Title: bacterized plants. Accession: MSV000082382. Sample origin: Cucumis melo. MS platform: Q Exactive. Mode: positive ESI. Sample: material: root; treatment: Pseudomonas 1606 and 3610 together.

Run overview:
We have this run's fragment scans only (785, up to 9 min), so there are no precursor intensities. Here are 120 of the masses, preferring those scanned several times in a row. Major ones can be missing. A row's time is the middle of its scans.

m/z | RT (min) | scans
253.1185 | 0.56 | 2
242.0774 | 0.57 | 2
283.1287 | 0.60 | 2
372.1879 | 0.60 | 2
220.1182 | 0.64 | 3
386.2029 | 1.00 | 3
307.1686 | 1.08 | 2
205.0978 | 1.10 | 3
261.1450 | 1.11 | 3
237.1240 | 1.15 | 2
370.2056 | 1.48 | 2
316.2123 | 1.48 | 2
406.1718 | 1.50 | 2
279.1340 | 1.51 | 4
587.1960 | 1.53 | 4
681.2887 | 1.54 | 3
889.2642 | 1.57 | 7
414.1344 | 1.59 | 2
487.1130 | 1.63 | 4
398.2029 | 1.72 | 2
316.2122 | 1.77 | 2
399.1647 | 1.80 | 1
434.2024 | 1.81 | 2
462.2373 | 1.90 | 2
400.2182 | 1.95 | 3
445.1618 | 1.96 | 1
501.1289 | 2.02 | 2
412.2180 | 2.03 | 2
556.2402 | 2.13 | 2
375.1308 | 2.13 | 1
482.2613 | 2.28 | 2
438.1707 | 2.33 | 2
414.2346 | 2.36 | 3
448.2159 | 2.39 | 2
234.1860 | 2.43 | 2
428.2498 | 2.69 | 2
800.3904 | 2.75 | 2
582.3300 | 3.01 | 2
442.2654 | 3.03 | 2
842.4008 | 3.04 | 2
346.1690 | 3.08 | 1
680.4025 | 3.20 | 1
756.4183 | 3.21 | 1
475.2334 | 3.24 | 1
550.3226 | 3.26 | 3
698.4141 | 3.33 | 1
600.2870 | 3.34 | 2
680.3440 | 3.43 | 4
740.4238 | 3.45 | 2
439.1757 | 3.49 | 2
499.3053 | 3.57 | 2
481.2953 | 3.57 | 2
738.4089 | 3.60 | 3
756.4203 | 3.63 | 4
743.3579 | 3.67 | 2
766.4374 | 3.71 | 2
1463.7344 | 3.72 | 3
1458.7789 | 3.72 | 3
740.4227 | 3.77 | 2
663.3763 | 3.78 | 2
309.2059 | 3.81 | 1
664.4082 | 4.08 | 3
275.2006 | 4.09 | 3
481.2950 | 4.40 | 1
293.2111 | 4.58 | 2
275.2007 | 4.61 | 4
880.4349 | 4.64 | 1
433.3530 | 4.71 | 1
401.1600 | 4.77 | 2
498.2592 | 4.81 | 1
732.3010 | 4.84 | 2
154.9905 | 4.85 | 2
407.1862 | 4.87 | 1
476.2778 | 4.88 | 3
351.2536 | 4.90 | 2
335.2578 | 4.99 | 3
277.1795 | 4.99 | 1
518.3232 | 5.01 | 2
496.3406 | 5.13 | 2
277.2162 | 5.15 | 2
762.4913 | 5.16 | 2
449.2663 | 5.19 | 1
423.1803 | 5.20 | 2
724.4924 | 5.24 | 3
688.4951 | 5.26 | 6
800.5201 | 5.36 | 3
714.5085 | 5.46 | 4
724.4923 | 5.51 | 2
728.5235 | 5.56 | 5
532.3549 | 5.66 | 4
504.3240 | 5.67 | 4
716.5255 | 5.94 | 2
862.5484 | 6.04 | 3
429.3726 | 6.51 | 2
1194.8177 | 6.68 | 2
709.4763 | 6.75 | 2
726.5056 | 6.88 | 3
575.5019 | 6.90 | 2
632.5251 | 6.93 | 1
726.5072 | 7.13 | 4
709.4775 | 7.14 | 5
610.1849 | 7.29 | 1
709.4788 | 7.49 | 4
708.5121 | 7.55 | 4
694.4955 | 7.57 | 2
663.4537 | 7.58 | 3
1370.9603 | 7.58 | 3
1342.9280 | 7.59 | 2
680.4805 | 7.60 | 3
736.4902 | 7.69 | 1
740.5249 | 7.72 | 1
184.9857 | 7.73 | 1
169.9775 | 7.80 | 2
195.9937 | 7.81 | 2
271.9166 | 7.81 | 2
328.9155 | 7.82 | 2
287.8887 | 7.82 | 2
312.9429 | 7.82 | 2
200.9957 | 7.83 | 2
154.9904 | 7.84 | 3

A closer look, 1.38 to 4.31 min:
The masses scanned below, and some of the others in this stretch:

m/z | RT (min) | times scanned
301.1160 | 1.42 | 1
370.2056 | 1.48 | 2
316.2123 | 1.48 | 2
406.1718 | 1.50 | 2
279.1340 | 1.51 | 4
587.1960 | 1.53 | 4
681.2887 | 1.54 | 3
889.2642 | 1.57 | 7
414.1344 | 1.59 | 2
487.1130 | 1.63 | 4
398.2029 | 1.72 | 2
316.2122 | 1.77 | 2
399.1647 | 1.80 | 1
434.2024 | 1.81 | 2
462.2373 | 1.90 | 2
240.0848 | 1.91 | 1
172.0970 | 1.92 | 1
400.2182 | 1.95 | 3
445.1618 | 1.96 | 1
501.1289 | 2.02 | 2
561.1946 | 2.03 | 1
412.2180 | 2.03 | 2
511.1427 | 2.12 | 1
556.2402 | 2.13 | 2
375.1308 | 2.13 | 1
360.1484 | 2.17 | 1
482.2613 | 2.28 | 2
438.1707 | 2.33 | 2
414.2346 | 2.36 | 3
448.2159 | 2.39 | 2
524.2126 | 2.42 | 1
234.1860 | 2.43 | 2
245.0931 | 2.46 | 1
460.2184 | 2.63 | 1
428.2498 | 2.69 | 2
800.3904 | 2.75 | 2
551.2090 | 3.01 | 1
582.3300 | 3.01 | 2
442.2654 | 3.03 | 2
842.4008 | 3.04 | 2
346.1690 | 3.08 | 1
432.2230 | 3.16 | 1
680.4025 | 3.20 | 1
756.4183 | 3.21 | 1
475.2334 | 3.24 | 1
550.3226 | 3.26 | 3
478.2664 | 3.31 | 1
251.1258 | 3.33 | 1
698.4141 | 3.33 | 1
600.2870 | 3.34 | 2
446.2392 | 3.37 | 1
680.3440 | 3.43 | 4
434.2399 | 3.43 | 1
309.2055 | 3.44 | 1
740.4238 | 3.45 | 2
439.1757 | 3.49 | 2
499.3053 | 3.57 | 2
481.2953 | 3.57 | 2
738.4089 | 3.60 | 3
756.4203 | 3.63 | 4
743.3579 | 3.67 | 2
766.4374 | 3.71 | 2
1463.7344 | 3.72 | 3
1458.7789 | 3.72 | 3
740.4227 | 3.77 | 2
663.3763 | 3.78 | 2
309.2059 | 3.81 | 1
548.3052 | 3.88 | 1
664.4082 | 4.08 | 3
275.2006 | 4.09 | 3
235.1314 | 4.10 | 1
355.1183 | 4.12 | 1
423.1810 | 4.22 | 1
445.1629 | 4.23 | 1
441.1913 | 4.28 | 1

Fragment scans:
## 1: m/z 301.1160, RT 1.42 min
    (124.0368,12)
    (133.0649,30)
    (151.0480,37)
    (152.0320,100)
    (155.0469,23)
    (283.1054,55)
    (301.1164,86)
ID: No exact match. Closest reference: a known compound, COc1cc(CNC(CCC(N)=O)C(=O)O)cc(OC)c1O ([M+Na]+ 335.1214), shifted by -34.0055 (-H2O2). (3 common, 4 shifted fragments) Likely C14H18N2O4, observed as [M+Na]+. Probably H2O2 fewer; the site is not known. Treat the relationship as a lead only.

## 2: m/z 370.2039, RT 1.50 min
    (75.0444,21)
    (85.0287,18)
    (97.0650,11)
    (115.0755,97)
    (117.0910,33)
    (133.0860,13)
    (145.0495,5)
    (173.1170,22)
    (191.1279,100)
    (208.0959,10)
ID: Fragments with one fitting formula: 133.0860 C6H13O3+, 117.0910 C6H13O2+, 115.0755 C6H11O2+, 85.0287 C4H5O2+, 75.0444 C3H7O2+. Candidate ion formulas, none certain: C19H32NO4S+, score 0.59. If right, neutral C19H31NO4S, [M+H]+.

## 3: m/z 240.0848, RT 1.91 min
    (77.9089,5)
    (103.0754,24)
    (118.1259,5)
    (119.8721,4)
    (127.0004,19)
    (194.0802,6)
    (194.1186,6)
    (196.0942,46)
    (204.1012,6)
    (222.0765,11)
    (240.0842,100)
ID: Ion C9H15NNaO5+, likely [M+Na]+ of C9H15NO5; structure open. This ion alone may not settle the call.

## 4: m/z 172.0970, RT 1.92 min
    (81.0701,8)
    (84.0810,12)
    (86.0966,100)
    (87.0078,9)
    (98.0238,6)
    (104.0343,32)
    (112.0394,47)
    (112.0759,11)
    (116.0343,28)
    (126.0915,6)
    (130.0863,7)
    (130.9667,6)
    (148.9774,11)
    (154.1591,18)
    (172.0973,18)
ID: The ion is C8H14NO3+. Possibly formed in the source.

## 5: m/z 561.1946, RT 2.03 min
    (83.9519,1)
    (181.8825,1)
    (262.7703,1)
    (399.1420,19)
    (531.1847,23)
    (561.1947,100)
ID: The ion is C26H34NaO12+.

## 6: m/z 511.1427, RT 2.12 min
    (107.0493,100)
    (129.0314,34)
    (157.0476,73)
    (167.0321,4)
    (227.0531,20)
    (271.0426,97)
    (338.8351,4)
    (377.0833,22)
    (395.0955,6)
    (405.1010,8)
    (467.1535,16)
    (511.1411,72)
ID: Ion C21H28NaO13+, likely [M+Na]+ of C21H28O13; structure open. Class: Organooxygen compounds.

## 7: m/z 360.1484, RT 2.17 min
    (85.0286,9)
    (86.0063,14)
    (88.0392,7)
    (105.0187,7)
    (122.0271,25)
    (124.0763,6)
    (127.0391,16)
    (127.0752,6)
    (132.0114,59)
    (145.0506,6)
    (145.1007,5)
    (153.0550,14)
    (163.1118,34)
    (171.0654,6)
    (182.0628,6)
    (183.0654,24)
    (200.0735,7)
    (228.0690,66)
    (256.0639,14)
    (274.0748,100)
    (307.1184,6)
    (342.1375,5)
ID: Fragments with one fitting formula: 163.1118 C11H15O+, 153.0550 C8H9O3+, 127.0391 C6H7O3+, 105.0187 C3H5O4+, 85.0286 C4H5O2+. Candidate ion formulas, none certain: C16H26NO6S+, score 0.80. If right, neutral C16H25NO6S, [M+H]+.

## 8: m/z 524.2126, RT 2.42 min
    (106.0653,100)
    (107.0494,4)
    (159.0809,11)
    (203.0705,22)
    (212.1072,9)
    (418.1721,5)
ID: Tentative composition C25H34NO11+.

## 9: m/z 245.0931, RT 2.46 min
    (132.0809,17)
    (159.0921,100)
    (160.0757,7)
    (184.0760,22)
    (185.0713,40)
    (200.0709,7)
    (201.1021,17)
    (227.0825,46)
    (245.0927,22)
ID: The ion is C13H13N2O3+.
Candidates for C13H12N2O3 [M+H]+, with the chance of each:
  O=C(O)CC(=O)NC=Cc1c[nH]c2ccccc12 (in silico) 0.10
  4-(1H-indol-3-yl)-2-oxopyrrolidine-3-carboxylic acid, O=C(O)C1C(=O)NCC1c1c[nH]c2ccccc12 0.08
  none of these 0.82

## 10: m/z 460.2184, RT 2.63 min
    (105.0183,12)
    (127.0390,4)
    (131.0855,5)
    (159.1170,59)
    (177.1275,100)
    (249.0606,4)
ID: Tentative composition C21H34NO10+. This ion alone may not settle the call.

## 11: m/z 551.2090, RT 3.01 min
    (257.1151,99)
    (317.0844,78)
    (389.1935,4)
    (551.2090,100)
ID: The ion is C25H36NaO12+.

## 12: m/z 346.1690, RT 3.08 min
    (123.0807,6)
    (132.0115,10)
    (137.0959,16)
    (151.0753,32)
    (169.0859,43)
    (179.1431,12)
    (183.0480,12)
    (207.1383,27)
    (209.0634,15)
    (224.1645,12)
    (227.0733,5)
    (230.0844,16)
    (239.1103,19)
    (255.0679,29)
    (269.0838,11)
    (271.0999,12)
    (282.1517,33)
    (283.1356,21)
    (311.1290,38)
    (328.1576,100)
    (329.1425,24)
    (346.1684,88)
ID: Ion C16H28NO5S+, likely [M+H]+ of C16H27NO5S; structure open.

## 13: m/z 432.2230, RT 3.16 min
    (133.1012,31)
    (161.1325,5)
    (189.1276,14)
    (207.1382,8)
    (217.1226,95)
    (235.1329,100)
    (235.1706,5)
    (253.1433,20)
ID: Ion C20H34NO9+, likely [M+NH4]+ of C20H30O9; structure open.

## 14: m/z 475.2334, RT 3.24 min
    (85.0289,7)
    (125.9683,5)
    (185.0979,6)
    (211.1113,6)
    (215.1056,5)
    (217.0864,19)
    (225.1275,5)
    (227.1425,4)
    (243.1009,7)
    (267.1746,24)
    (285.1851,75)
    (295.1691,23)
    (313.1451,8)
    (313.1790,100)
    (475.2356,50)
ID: The ion is C26H35O8+.

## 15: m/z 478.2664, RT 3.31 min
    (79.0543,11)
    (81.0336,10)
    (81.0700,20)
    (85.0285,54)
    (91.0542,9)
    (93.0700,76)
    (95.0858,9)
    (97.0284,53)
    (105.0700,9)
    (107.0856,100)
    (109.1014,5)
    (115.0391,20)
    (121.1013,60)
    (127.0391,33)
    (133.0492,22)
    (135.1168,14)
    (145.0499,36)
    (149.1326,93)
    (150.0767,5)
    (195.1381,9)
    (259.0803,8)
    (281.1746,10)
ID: Ion C22H40NO10+, likely [M+NH4]+ of C22H36O10; structure open.

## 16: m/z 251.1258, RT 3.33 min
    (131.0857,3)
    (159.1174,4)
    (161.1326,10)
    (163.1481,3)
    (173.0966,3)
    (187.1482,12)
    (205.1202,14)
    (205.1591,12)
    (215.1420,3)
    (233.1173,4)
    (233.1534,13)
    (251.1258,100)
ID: Neutral losses: CH2O2 to 205.1202. Tentative composition C12H20NaO4+.

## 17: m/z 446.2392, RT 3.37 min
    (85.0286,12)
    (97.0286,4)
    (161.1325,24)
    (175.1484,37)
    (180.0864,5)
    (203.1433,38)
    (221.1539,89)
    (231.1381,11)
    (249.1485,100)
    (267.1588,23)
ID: Ion C21H36NO9+, likely [M+NH4]+ of C21H32O9; structure open.

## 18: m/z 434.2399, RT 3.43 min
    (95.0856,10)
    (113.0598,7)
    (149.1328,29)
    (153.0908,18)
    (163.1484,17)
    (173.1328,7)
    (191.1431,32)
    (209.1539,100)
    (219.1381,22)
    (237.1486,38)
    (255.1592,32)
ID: Ion C20H36NO9+, likely [M+NH4]+ of C20H32O9; structure open.

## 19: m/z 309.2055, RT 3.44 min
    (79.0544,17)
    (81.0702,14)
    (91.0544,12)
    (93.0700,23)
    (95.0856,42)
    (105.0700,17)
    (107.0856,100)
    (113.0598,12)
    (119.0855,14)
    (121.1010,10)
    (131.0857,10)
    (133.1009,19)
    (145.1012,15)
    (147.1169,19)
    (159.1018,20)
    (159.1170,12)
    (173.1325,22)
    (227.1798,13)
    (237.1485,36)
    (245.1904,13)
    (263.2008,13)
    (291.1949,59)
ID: The ion is C18H29O4+.

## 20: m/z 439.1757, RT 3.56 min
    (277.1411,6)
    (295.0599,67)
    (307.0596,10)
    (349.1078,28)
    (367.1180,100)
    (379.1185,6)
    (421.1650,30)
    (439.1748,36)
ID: Ion C25H27O7+, likely [M+H]+ of C25H26O7; structure open.

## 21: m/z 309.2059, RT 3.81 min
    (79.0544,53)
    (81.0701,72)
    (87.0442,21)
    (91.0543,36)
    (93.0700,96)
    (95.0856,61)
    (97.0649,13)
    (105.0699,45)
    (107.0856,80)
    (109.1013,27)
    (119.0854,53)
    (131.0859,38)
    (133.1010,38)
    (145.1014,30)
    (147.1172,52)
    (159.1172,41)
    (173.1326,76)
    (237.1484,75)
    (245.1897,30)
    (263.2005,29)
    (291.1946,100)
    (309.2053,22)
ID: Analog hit: FA 18:2;O3 | [M+H-2H2O]+ | delta +15.9949 | +O. (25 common, 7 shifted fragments) Ion formula C18H29O4+. Treat the relationship as a lead only.

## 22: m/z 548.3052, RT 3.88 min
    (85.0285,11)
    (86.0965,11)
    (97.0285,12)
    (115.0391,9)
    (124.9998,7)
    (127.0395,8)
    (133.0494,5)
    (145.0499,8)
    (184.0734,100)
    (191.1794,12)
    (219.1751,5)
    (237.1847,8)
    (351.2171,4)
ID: Fragments with one fitting formula: 127.0395 C6H7O3+, 115.0391 C5H7O3+, 97.0285 C5H5O2+, 86.0965 C5H12N+, 85.0285 C4H5O2+.

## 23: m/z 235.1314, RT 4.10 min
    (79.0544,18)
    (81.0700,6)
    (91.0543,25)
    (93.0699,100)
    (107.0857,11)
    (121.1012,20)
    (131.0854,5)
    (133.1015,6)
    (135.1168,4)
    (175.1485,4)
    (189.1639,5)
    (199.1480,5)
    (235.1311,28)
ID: Tentative composition C12H20NaO3+. This ion alone may not settle the call.

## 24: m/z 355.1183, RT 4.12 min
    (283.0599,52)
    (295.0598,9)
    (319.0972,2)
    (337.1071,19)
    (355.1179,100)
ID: The ion is C20H19O6+.

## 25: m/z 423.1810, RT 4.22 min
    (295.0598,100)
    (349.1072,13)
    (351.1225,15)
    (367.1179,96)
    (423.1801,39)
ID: Neutral losses: C4H8 to 367.1179. [M+H]+ of C25H26O6; a weak lead is CC(C)=CCc1c2c(c3occ(-c4ccc(O)cc4)c(=O)c3c1O)CC(C(C)(C)O)O2 or something close to it.

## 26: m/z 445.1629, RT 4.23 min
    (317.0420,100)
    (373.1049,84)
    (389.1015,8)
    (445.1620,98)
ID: Appears at about the same time as scan 25, and together they fit one molecule, C25H26O6, as [M+H]+ there and [M+Na]+ here. That would make the ion C25H26NaO6+.

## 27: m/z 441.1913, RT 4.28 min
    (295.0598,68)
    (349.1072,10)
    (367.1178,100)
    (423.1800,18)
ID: The ion is C25H29O7+.

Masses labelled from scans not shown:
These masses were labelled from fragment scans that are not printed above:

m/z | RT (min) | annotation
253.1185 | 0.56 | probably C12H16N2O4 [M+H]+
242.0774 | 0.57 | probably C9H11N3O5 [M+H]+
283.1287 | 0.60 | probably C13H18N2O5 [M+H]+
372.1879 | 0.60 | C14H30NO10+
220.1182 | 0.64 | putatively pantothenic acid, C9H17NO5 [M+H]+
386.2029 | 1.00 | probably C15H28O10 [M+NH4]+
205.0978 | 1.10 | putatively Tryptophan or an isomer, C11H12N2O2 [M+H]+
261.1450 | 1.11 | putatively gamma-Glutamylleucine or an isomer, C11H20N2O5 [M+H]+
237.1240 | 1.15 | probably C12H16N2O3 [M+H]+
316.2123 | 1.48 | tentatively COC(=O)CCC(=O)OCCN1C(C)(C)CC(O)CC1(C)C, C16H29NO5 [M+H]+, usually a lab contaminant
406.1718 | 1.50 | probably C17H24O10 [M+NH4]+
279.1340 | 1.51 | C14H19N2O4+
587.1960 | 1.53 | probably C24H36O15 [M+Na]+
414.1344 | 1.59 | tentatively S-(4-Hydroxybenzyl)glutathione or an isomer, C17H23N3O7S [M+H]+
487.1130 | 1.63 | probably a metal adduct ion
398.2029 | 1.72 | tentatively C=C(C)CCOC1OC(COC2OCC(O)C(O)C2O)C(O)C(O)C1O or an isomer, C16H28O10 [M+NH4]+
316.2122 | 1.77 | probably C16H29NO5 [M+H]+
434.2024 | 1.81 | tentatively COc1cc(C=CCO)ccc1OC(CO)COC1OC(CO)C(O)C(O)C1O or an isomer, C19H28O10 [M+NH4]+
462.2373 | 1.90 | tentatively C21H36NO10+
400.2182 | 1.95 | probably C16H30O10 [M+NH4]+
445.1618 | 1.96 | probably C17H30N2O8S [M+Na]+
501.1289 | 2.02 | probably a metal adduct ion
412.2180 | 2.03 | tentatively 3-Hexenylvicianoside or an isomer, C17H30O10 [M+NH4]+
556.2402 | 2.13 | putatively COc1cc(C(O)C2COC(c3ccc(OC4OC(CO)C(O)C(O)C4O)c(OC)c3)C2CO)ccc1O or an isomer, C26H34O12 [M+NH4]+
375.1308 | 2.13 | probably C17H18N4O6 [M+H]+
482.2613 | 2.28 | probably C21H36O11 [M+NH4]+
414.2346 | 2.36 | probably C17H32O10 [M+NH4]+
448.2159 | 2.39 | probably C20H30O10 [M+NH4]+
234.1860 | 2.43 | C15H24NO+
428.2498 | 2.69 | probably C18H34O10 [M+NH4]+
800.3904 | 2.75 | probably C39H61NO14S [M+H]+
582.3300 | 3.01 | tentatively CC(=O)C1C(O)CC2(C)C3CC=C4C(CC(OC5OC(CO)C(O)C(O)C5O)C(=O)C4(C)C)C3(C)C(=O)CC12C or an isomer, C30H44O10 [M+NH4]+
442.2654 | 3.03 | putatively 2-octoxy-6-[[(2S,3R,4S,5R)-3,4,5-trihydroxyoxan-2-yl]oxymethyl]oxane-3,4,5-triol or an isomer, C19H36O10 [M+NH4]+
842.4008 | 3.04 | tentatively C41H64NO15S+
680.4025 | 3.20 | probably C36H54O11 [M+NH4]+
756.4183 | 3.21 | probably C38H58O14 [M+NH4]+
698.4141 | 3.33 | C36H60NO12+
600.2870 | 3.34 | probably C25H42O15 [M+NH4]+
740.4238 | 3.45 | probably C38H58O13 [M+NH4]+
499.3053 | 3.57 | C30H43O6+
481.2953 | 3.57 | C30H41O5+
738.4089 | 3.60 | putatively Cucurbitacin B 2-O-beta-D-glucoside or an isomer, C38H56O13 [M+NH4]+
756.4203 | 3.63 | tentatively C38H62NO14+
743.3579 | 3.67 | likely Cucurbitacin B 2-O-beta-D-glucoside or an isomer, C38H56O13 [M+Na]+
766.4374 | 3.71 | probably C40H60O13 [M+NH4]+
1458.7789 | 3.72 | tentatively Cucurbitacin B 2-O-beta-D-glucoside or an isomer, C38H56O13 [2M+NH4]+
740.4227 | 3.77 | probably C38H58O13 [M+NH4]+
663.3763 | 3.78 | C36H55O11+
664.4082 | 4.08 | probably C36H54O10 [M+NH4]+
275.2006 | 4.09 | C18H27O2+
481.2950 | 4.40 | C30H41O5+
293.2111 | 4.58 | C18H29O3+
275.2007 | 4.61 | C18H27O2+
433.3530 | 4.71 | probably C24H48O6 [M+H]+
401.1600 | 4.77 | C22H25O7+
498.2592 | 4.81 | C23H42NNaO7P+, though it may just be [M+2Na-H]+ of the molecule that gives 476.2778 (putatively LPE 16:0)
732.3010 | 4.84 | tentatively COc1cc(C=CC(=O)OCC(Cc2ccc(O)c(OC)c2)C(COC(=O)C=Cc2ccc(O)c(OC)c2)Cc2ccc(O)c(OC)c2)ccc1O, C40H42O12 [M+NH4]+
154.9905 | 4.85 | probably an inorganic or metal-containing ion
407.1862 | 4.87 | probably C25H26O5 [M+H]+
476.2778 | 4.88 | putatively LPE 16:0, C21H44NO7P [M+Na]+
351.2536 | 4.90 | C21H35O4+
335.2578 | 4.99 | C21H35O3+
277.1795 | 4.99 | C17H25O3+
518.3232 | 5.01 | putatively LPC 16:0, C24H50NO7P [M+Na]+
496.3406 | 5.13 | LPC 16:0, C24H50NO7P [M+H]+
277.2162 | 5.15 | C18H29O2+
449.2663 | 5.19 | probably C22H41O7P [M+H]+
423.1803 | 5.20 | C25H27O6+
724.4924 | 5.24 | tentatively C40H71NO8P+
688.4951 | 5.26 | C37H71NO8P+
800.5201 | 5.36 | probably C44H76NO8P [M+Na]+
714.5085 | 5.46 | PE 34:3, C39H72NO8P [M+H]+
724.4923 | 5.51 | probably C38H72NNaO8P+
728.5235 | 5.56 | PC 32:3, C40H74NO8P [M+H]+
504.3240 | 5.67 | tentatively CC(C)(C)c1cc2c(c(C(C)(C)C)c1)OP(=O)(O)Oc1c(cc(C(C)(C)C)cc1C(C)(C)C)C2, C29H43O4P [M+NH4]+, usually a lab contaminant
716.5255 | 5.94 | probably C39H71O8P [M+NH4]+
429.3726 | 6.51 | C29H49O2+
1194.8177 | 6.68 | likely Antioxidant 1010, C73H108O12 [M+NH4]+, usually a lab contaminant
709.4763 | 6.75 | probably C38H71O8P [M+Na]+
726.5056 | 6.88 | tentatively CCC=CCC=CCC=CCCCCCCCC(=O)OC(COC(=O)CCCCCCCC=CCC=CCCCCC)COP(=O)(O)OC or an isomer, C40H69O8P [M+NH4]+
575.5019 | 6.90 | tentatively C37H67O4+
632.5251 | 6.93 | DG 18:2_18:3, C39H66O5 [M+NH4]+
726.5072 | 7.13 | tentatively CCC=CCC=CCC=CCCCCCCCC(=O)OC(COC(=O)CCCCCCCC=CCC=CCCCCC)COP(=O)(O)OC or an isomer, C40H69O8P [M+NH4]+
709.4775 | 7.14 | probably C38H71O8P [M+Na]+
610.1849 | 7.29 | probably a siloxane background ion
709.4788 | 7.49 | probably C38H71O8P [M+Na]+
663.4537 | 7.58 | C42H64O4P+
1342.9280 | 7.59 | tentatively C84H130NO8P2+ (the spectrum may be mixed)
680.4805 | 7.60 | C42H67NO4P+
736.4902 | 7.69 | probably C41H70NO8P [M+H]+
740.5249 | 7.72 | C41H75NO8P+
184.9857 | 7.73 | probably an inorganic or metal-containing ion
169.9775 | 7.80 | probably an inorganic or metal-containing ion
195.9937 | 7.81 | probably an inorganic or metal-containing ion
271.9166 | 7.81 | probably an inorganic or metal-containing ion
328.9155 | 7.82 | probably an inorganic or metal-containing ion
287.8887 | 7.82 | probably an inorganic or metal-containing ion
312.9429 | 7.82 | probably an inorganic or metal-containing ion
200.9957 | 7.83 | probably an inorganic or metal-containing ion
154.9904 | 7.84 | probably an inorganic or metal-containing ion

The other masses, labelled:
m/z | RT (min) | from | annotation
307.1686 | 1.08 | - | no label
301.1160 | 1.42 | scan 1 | probably C14H18N2O4 [M+Na]+
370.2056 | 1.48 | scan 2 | no label
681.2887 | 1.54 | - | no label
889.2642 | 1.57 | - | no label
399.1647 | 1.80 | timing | probably [M+H-H2O]+ of the molecule that gives 434.2024 (tentatively COc1cc(C=CCO)ccc1OC(CO)COC1OC(CO)C(O)C(O)C1O or an isomer)
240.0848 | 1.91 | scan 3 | probably C9H15NO5 [M+Na]+
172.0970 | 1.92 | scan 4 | C8H14NO3+
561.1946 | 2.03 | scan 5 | C26H34NaO12+
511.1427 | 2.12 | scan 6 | probably C21H28O13 [M+Na]+
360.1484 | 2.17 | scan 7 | no label
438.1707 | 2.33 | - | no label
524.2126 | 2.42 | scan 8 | tentatively C25H34NO11+
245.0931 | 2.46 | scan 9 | C13H13N2O3+
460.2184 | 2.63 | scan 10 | tentatively C21H34NO10+
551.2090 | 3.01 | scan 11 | C25H36NaO12+
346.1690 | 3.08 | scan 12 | probably C16H27NO5S [M+H]+
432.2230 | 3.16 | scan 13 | probably C20H30O9 [M+NH4]+
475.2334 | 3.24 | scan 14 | C26H35O8+
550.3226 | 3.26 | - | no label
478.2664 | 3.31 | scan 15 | probably C22H36O10 [M+NH4]+
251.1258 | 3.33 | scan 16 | tentatively C12H20NaO4+
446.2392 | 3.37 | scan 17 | probably C21H32O9 [M+NH4]+
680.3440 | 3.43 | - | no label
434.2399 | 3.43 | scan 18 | probably C20H32O9 [M+NH4]+
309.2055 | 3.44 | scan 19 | C18H29O4+
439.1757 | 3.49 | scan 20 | probably C25H26O7 [M+H]+
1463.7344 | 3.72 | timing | probably [2M+Na]+ of the molecule that gives 1458.7789 (tentatively Cucurbitacin B 2-O-beta-D-glucoside or an isomer)
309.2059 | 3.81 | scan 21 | C18H29O4+
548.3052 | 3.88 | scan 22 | no label
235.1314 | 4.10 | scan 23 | tentatively C12H20NaO3+
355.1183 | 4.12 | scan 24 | C20H19O6+
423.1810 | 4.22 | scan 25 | tentatively CC(C)=CCc1c2c(c3occ(-c4ccc(O)cc4)c(=O)c3c1O)CC(C(C)(C)O)O2 or an isomer, C25H26O6 [M+H]+
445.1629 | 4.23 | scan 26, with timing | probably [M+Na]+ of the molecule that gives 423.1810 (C25H26O6)
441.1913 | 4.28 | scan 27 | C25H29O7+
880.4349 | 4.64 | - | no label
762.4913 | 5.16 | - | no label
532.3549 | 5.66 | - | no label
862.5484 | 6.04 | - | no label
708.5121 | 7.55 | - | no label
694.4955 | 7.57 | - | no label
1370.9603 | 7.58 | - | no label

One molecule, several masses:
- At 1.81 min, 2 masses probably come from one molecule, tentatively COc1cc(C=CCO)ccc1OC(CO)COC1OC(CO)C(O)C(O)C1O or an isomer (C19H28O10): 434.2024 [M+NH4]+ and 399.1647 [M+H-H2O]+.
- At 3.72 min, 2 masses probably come from one molecule, tentatively Cucurbitacin B 2-O-beta-D-glucoside or an isomer (C38H56O13): 1458.7789 [2M+NH4]+ and 1463.7344 [2M+Na]+.
- At 4.22 min, 2 masses probably come from one molecule, tentatively CC(C)=CCc1c2c(c3occ(-c4ccc(O)cc4)c(=O)c3c1O)CC(C(C)(C)O)O2 or an isomer (C25H26O6): 423.1810 [M+H]+ and 445.1629 [M+Na]+.